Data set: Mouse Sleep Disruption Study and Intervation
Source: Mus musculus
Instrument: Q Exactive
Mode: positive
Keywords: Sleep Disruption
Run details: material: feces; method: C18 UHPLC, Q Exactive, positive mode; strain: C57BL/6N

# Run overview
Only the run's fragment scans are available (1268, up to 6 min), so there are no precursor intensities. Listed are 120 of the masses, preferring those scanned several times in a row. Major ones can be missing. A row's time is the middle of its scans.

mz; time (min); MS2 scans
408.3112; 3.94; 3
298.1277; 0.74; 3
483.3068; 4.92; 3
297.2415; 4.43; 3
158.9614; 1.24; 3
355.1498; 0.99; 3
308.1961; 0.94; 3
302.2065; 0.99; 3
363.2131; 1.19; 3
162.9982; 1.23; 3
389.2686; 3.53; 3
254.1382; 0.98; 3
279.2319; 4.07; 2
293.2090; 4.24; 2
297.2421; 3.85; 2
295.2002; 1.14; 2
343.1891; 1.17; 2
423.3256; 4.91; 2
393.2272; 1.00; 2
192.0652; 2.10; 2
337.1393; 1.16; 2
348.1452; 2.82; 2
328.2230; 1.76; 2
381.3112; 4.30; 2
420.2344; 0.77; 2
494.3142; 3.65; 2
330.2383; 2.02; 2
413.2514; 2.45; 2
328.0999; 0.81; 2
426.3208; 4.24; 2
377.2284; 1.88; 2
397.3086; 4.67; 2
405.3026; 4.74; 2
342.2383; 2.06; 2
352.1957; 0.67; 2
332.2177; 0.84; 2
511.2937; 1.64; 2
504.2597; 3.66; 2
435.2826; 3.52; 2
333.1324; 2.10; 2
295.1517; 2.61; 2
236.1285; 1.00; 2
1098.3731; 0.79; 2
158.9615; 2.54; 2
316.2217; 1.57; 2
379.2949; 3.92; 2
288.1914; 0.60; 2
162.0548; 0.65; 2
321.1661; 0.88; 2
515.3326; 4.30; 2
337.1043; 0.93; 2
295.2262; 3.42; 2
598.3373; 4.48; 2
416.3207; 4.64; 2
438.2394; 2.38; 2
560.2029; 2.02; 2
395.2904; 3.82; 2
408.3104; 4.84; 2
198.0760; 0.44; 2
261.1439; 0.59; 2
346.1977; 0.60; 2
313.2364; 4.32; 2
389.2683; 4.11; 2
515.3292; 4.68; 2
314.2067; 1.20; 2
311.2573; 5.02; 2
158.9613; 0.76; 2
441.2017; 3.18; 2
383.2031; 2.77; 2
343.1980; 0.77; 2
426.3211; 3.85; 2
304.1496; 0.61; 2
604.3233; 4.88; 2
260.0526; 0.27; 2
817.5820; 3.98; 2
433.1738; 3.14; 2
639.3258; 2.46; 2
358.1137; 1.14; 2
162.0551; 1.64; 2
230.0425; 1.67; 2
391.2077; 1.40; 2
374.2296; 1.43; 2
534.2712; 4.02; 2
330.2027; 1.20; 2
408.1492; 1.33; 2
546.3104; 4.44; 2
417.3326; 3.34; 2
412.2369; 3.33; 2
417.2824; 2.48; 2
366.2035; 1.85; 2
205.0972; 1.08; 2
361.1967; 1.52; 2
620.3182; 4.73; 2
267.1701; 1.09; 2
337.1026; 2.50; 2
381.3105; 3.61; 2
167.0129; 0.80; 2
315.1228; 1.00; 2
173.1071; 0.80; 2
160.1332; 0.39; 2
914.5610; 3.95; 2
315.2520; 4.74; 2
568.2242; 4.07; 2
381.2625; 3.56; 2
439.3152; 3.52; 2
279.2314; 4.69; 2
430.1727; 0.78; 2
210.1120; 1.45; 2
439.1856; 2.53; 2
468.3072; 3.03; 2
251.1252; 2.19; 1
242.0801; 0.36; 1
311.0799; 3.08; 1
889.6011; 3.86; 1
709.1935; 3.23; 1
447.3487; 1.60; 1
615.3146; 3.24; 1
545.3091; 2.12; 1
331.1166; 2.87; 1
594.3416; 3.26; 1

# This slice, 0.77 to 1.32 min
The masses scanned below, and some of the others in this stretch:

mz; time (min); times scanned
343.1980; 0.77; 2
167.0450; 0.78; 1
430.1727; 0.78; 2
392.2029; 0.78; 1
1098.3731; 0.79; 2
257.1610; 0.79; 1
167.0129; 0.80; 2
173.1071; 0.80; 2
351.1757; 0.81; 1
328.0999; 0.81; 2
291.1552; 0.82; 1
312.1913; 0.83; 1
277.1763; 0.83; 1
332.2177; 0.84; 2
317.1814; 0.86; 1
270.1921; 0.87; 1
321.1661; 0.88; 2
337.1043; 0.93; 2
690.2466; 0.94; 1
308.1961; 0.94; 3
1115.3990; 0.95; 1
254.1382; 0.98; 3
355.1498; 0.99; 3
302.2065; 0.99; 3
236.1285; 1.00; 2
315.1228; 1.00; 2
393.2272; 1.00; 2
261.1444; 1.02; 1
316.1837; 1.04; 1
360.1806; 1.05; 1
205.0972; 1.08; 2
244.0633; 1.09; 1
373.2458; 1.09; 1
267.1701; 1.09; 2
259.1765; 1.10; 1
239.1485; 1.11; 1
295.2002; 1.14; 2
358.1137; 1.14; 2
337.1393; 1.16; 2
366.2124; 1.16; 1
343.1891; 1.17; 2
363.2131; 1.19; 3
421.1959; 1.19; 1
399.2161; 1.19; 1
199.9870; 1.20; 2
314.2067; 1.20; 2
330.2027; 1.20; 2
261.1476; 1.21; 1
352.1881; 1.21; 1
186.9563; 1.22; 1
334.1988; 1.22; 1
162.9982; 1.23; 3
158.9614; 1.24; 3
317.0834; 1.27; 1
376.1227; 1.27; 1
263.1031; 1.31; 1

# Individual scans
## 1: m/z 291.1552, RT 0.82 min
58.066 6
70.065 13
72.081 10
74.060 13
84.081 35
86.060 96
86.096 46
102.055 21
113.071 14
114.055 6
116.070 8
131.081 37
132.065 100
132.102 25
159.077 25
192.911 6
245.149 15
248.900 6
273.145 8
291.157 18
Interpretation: Likely formula C12H22N2O6 ([M+H]+, ion C12H23N2O6+). Likely class: Carboxylic acids and derivatives.
Fragment ions: m/z 58.066 C3H8N+; m/z 70.065 C4H8N+; m/z 72.081 C4H10N+; m/z 74.060 C3H8NO+; m/z 84.081 C5H10N+; m/z 86.060 C4H8NO+; m/z 86.096 C5H12N+; m/z 102.055 C4H8NO2+; m/z 113.071 C5H9N2O+; m/z 114.055 C5H8NO2+; m/z 116.070 C5H10NO2+; m/z 131.081 C5H11N2O2+; m/z 132.065 C5H10NO3+; m/z 132.102 C6H14NO2+; m/z 159.077 C6H11N2O3+; m/z 245.149 C11H21N2O4+ (loss of CH2O2); m/z 273.145 C12H21N2O5+ (loss of H2O); m/z 291.157 precursor

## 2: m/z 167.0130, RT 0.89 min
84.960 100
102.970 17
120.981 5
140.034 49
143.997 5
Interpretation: Probably not a sample metabolite as such: calcium adduct ion, CaC5H7N2O2+.

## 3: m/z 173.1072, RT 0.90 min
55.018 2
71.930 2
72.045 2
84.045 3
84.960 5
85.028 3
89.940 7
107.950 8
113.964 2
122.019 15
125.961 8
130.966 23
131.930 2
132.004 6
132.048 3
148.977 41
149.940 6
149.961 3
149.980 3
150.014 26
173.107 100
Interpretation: Ion formula probably C11H13N2+. This spectrum alone may not be enough to confirm it. Much of the strong signal is not assigned to this ion.

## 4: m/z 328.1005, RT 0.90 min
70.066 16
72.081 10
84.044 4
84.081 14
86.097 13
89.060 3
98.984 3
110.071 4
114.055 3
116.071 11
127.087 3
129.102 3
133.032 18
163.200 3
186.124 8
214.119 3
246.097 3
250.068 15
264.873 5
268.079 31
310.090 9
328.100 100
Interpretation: Likely formula C12H19NO8 ([M+Na]+, ion C12H19NNaO8+).
Fragment ions: m/z 70.066 C4H8N+; m/z 72.081 C4H10N+; m/z 84.044 C4H6NO+; m/z 84.081 C5H10N+; m/z 86.097 C5H12N+; m/z 89.060 C4H9O2+; m/z 114.055 C5H8NO2+; m/z 116.071 C5H10NO2+; m/z 246.097 C10H16NO6+ (loss of C2H3NaO2); m/z 250.068 C10H13NNaO5+ (loss of C2H6O3); m/z 268.079 C10H15NNaO6+ (loss of C2H4O2); m/z 310.090 C12H17NNaO7+ (loss of H2O); m/z 328.100 precursor

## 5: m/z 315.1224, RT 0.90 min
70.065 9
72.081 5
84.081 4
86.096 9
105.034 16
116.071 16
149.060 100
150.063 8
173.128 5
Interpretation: Likely Diethylene glycol dibenzoate, O=C(OCCOCCOC(=O)c1ccccc1)c1ccccc1 (C18H18O5, [M+H]+). A better scan would help confirm this.
Possible structures for C18H18O5 [M+H]+ (probability): Diethylene glycol dibenzoate, O=C(OCCOCCOC(=O)c1ccccc1)c1ccccc1 (0.78); something else (0.22)
Fragment ions: m/z 105.034 C7H5O+ benzoyl; m/z 149.060 C9H9O2+

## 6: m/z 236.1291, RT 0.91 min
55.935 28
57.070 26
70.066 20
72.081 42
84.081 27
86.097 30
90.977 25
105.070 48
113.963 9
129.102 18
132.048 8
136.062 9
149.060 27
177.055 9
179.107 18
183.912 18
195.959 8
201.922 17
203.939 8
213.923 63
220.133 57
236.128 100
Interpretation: Ion formula probably C13H18NO3+. A better scan would help confirm this.
Possible structures for C13H17NO3 [M+H]+ (probability): Phe-C4:0, CCCC(=O)NC(Cc1ccccc1)C(=O)O (0.17); 2-(2-methylpropanoylamino)-3-phenylpropanoic acid, CC(C)C(=O)NC(Cc1ccccc1)C(=O)O (0.04); something else (0.79)
Fragment ions: m/z 57.070 C4H9+; m/z 70.066 C4H8N+; m/z 72.081 C4H10N+; m/z 84.081 C5H10N+; m/z 86.097 C5H12N+; m/z 105.070 C8H9+; m/z 149.060 C9H9O2+ (loss of C4H9NO); m/z 177.055 C10H9O3+ (loss of C3H9N); m/z 179.107 C11H15O2+ (loss of C2H3NO); m/z 236.128 precursor

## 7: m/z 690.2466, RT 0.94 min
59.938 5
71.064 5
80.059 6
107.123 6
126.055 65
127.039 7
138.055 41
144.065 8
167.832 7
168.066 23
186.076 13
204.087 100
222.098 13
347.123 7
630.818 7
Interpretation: Ion formula probably C26H44NO20+.
Fragment ions: m/z 126.055 C6H8NO2+; m/z 127.039 C6H7O3+; m/z 138.055 C7H8NO2+; m/z 144.065 C6H10NO3+; m/z 168.066 C8H10NO3+; m/z 186.076 C8H12NO4+; m/z 204.087 C8H14NO5+; m/z 222.098 C8H16NO6+

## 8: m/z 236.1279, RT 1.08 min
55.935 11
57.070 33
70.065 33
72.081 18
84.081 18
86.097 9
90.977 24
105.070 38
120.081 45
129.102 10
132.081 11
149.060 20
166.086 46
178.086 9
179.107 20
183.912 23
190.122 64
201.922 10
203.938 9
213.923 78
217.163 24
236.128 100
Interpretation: Likely formula C13H17NO3 ([M+H]+, ion C13H18NO3+).
Fragment ions: m/z 57.070 C4H9+; m/z 70.065 C4H8N+; m/z 72.081 C4H10N+; m/z 84.081 C5H10N+; m/z 86.097 C5H12N+; m/z 105.070 C8H9+; m/z 120.081 C8H10N+; m/z 132.081 C9H10N+; m/z 149.060 C9H9O2+ (loss of C4H9NO); m/z 166.086 C9H12NO2+ (loss of C4H6O); m/z 178.086 C10H12NO2+ (loss of C3H6O); m/z 179.107 C11H15O2+ (loss of C2H3NO); m/z 190.122 C12H16NO+ (loss of CH2O2); m/z 236.128 precursor

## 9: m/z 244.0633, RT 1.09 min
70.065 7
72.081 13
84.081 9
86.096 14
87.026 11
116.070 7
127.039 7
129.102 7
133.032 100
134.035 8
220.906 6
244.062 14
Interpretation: Tentative formulas, best first: C10H14NO4S+ 0.65. If right, neutral C10H13NO4S, [M+H]+. If C10H14NO4S+: assigned product ions: 133.032 C5H9O2S+, 127.039 C6H7O3+, 116.070 C5H10NO2+, 87.026 C4H7S+, 84.081 C5H10N+, 72.081 C4H10N+, 70.065 C4H8N+.

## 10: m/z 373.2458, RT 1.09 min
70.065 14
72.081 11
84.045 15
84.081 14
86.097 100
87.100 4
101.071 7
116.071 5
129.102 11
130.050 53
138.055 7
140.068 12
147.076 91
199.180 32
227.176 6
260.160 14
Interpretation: [M+H]+ of C17H32N4O5; a weak lead is Ile-Ile-Gln, CCC(C)C(N)C(=O)NC(C(=O)NC(CCC(N)=O)C(=O)O)C(C)CC or something close to it.
Possible structures for C17H32N4O5 [M+H]+ (probability): Ile-Ile-Gln, CCC(C)C(N)C(=O)NC(C(=O)NC(CCC(N)=O)C(=O)O)C(C)CC (0.12); Ile-Leu-Gln, CCC(C)C(N)C(=O)NC(CC(C)C)C(=O)NC(CCC(N)=O)C(=O)O (0.04); Leu-Leu-Gln, CC(C)CC(N)C(=O)NC(CC(C)C)C(=O)NC(CCC(N)=O)C(=O)O (0.03); something else (0.81)
Fragment ions: m/z 70.065 C4H8N+; m/z 72.081 C4H10N+; m/z 84.045 C4H6NO+; m/z 84.081 C5H10N+; m/z 86.097 C5H12N+; m/z 101.071 C4H9N2O+; m/z 116.071 C5H10NO2+; m/z 129.102 C6H13N2O+; m/z 130.050 C5H8NO3+; m/z 138.055 C7H8NO2+; m/z 147.076 C5H11N2O3+; m/z 199.180 C11H23N2O+; m/z 227.176 C12H23N2O2+; m/z 260.160 C11H22N3O4+

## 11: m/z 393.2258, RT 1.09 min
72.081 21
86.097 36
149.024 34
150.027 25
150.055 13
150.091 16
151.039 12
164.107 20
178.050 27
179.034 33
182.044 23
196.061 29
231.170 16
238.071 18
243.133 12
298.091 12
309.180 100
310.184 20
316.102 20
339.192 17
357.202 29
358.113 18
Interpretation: Low-mass fragments fit 86.097 C5H12N+, 72.081 C4H10N+. Often a marker: 86.097 (leucine or isoleucine immonium); isomers are possible.

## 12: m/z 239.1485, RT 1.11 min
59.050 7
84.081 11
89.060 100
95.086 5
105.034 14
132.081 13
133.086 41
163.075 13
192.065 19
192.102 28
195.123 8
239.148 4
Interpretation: Low-mass fragments fit 132.081 C9H10N+, 89.060 C4H9O2+, 84.081 C5H10N+, 59.050 C3H7O+. Often a marker: 89.060 (polyethylene glycol unit); isomers are possible.

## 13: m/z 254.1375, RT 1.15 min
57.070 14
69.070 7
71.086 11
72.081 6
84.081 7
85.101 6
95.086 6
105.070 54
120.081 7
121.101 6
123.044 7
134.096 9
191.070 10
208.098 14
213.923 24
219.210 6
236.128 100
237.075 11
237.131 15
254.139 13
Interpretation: Ion formula probably C13H20NO4+.
Fragment ions: m/z 57.070 C4H9+; m/z 69.070 C5H9+; m/z 71.086 C5H11+; m/z 72.081 C4H10N+; m/z 84.081 C5H10N+; m/z 85.101 C6H13+; m/z 95.086 C7H11+; m/z 105.070 C8H9+; m/z 120.081 C8H10N+; m/z 121.101 C9H13+; m/z 123.044 C7H7O2+; m/z 134.096 C9H12N+; m/z 191.070 C11H11O3+; m/z 208.098 C11H14NO3+ (loss of C2H6O); m/z 236.128 C13H18NO3+ (loss of H2O); m/z 254.139 precursor

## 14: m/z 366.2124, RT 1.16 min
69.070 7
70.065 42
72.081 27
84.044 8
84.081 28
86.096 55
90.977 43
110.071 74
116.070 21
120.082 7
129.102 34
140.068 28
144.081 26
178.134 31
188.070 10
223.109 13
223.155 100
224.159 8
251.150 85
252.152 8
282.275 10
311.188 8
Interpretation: [M+H]+ of C17H27N5O4; a weak lead is CC(C)CC(N)C(=O)NC(Cc1cnc[nH]1)C(=O)N1CCCC1C(=O)O or something close to it.
Possible structures for C17H27N5O4 [M+H]+ (probability): CC(C)CC(N)C(=O)NC(Cc1cnc[nH]1)C(=O)N1CCCC1C(=O)O (0.04); CC(C)CC(NC(=O)C(N)Cc1cnc[nH]1)C(=O)N1CCCC1C(=O)O (0.04); CCC(C)C(NC(=O)C(N)Cc1cnc[nH]1)C(=O)N1CCCC1C(=O)O (0.04); something else (0.88)
Fragment ions: m/z 69.070 C5H9+; m/z 70.065 C4H8N+; m/z 72.081 C4H10N+; m/z 84.044 C4H6NO+; m/z 84.081 C5H10N+; m/z 86.096 C5H12N+; m/z 110.071 C5H8N3+; m/z 116.070 C5H10NO2+; m/z 120.082 C8H10N+; m/z 129.102 C6H13N2O+; m/z 140.068 C5H8N4O+•; m/z 144.081 C10H10N+; m/z 178.134 C10H16N3+; m/z 188.070 C11H10NO2+; m/z 223.109 C11H15N2O3+; m/z 223.155 C11H19N4O+; m/z 251.150 C12H19N4O2+

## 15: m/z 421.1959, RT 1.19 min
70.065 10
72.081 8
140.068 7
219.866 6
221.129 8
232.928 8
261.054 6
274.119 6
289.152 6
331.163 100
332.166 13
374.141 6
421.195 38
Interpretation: Low-mass fragments fit 72.081 C4H10N+, 70.065 C4H8N+.

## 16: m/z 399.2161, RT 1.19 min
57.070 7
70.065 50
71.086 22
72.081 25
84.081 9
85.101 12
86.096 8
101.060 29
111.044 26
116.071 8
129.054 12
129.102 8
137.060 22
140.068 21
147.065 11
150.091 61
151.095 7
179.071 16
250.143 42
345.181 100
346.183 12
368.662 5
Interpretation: Low-mass fragments fit 150.091 C9H12NO+, 116.071 C5H10NO2+, 86.096 C5H12N+, 85.101 C6H13+, 84.081 C5H10N+, 72.081 C4H10N+, 71.086 C5H11+, 70.065 C4H8N+, 57.070 C4H9+. Often a marker: 70.065 (proline immonium); isomers are possible.

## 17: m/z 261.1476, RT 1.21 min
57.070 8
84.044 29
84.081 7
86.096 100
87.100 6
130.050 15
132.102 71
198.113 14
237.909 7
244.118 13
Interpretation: Low-mass fragments fit 86.096 C5H12N+, 84.081 C5H10N+, 84.044 C4H6NO+, 57.070 C4H9+. Often a marker: 86.096 (leucine or isoleucine immonium), 84.044 (glutamate or glutamine fragment); isomers are possible.

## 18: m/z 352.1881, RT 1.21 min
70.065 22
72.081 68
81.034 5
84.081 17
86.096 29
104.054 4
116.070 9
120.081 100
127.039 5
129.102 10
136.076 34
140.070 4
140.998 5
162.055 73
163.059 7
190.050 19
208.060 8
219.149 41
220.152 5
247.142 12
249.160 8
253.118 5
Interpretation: [M+H]+ of C17H25N3O5; a weak lead is Val-Ala-Tyr, CC(NC(=O)C(N)C(C)C)C(=O)NC(Cc1ccc(O)cc1)C(=O)O or something close to it.
Fragment ions: m/z 70.065 C4H8N+; m/z 72.081 C4H10N+; m/z 81.034 C5H5O+; m/z 84.081 C5H10N+; m/z 86.096 C5H12N+; m/z 116.070 C5H10NO2+; m/z 120.081 C8H10N+; m/z 127.039 C6H7O3+; m/z 129.102 C6H13N2O+; m/z 136.076 C8H10NO+; m/z 140.070 C7H10NO2+; m/z 162.055 C9H8NO2+; m/z 190.050 C10H8NO3+; m/z 208.060 C10H10NO4+; m/z 219.149 C13H19N2O+; m/z 249.160 C14H21N2O2+; m/z 253.118 C12H17N2O4+ (loss of C5H9NO)

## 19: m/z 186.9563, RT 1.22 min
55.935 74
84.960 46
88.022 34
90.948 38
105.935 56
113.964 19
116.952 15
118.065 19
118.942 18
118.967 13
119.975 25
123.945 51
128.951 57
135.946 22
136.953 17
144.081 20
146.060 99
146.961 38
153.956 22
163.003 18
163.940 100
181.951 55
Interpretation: Likely inorganic or metal-containing ion.

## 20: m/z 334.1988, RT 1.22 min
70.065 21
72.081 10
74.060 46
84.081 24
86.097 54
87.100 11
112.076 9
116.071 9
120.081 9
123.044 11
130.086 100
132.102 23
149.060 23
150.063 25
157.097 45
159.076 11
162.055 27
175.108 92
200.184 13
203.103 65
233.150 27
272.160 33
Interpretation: [M+H]+ of C14H27N3O6; a weak lead is Thr-Thr-Leu, CC(C)CC(NC(=O)C(NC(=O)C(N)C(C)O)C(C)O)C(=O)O or something close to it.
Possible structures for C14H27N3O6 [M+H]+ (probability): Thr-Thr-Leu, CC(C)CC(NC(=O)C(NC(=O)C(N)C(C)O)C(C)O)C(=O)O (0.15); Thr-Thr-Ile, CCC(C)C(NC(=O)C(NC(=O)C(N)C(C)O)C(C)O)C(=O)O (0.11); something else (0.74)
Fragment ions: m/z 70.065 C4H8N+; m/z 72.081 C4H10N+; m/z 74.060 C3H8NO+; m/z 84.081 C5H10N+; m/z 86.097 C5H12N+; m/z 112.076 C6H10NO+; m/z 116.071 C5H10NO2+; m/z 120.081 C8H10N+; m/z 123.044 C7H7O2+; m/z 130.086 C6H12NO2+; m/z 132.102 C6H14NO2+; m/z 149.060 C9H9O2+; m/z 157.097 C7H13N2O2+; m/z 159.076 C6H11N2O3+; m/z 162.055 C9H8NO2+; m/z 175.108 C7H15N2O3+; m/z 203.103 C8H15N2O4+; m/z 233.150 C10H21N2O4+; m/z 272.160 C12H22N3O4+ (loss of C2H6O2)

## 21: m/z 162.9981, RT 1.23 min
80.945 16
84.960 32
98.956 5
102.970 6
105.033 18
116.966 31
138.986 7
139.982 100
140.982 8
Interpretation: Likely inorganic or metal-containing ion. A better scan would help confirm this.

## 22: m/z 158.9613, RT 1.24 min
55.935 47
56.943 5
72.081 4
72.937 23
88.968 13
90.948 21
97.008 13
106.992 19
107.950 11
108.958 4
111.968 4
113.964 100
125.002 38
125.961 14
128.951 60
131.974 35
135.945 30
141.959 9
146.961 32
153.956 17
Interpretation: Likely salt cluster ion.

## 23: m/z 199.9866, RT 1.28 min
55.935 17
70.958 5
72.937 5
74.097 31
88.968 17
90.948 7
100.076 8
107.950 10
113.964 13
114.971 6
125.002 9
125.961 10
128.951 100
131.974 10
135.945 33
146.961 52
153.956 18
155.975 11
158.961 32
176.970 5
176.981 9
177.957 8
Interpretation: Likely inorganic or metal-containing ion.

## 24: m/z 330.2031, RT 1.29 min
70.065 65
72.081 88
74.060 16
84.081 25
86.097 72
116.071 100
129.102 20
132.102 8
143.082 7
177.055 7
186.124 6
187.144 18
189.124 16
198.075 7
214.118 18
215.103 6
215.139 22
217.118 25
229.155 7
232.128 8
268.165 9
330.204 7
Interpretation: [M+H]+ of C15H27N3O5; a weak lead is Ile-Thr-Pro, CCC(C)C(N)C(=O)NC(C(=O)N1CCCC1C(=O)O)C(C)O or something close to it.
Possible structures for C15H27N3O5 [M+H]+ (probability): Ile-Thr-Pro, CCC(C)C(N)C(=O)NC(C(=O)N1CCCC1C(=O)O)C(C)O (0.09); Leu-Thr-Pro, CC(C)CC(N)C(=O)NC(C(=O)N1CCCC1C(=O)O)C(C)O (0.07); something else (0.84)
Fragment ions: m/z 70.065 C4H8N+; m/z 72.081 C4H10N+; m/z 74.060 C3H8NO+; m/z 84.081 C5H10N+; m/z 86.097 C5H12N+; m/z 116.071 C5H10NO2+; m/z 129.102 C6H13N2O+; m/z 132.102 C6H14NO2+; m/z 143.082 C6H11N2O2+; m/z 177.055 C10H9O3+; m/z 186.124 C8H16N3O2+; m/z 187.144 C9H19N2O2+; m/z 189.124 C8H17N2O3+; m/z 198.075 C9H12NO4+; m/z 214.118 C9H16N3O3+; m/z 215.103 C9H15N2O4+; m/z 215.139 C10H19N2O3+; m/z 217.118 C9H17N2O4+; m/z 229.155 C11H21N2O3+; m/z 232.128 C9H18N3O4+ (loss of C6H10O); m/z 268.165 C13H22N3O3+ (loss of C2H6O2); m/z 330.204 precursor

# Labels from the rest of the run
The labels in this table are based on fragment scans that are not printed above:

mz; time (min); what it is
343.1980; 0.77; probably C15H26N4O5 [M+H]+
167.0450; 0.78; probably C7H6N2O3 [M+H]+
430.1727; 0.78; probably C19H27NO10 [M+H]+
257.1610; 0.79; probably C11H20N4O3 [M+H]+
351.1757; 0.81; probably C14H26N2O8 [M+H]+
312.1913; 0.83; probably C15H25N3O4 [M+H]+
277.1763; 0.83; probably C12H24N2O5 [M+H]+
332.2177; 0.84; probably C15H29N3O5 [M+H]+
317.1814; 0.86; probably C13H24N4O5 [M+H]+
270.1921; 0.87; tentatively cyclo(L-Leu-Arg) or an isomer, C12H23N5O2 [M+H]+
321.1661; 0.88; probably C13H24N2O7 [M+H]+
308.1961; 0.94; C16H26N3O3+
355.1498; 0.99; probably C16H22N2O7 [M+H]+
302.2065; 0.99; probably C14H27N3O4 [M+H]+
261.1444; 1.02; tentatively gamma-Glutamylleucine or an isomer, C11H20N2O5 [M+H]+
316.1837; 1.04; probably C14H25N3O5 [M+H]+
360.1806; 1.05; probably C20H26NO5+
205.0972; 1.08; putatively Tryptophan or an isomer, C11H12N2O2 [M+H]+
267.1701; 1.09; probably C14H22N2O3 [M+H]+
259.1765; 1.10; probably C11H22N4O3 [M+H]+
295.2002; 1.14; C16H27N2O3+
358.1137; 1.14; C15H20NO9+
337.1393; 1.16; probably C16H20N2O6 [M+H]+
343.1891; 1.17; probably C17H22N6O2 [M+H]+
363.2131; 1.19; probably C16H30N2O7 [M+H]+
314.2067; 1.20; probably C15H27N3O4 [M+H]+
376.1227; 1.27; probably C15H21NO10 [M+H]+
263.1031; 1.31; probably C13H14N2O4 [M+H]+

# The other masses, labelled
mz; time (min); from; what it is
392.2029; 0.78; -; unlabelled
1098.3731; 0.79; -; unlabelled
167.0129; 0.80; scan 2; probably a calcium adduct ion
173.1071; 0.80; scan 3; tentatively C11H13N2+ (the spectrum may be mixed)
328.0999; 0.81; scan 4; probably C12H19NO8 [M+Na]+
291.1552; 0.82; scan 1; probably C12H22N2O6 [M+H]+
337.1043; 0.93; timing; probably [M+Na]+ of the molecule that gives 315.1228 (likely Diethylene glycol dibenzoate), usually a lab contaminant
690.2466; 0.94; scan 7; tentatively C26H44NO20+
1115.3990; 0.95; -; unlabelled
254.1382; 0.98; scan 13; tentatively C13H20NO4+
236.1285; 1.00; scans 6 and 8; probably C13H17NO3 [M+H]+
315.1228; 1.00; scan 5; likely Diethylene glycol dibenzoate, C18H18O5 [M+H]+, usually a lab contaminant
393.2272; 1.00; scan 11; unlabelled
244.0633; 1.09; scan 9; unlabelled
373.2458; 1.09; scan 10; tentatively Ile-Ile-Gln or an isomer, C17H32N4O5 [M+H]+
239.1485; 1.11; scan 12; unlabelled
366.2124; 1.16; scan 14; tentatively CC(C)CC(N)C(=O)NC(Cc1cnc[nH]1)C(=O)N1CCCC1C(=O)O or an isomer, C17H27N5O4 [M+H]+
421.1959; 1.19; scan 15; unlabelled
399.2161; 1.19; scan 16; unlabelled
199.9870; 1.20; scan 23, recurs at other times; probably an inorganic or metal-containing ion (perhaps background, or a peak's tail)
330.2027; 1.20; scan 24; tentatively Ile-Thr-Pro or an isomer, C15H27N3O5 [M+H]+
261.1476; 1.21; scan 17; unlabelled
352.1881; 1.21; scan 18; tentatively Val-Ala-Tyr or an isomer, C17H25N3O5 [M+H]+
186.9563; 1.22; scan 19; probably an inorganic or metal-containing ion
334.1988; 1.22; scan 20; tentatively Thr-Thr-Leu or an isomer, C14H27N3O6 [M+H]+
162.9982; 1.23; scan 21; probably an inorganic or metal-containing ion
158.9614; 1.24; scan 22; probably a salt cluster ion
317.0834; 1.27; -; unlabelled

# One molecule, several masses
- At 1.00 min, 2 masses probably come from one molecule, likely Diethylene glycol dibenzoate (C18H18O5), usually a lab contaminant: 315.1228 [M+H]+ and 337.1043 [M+Na]+.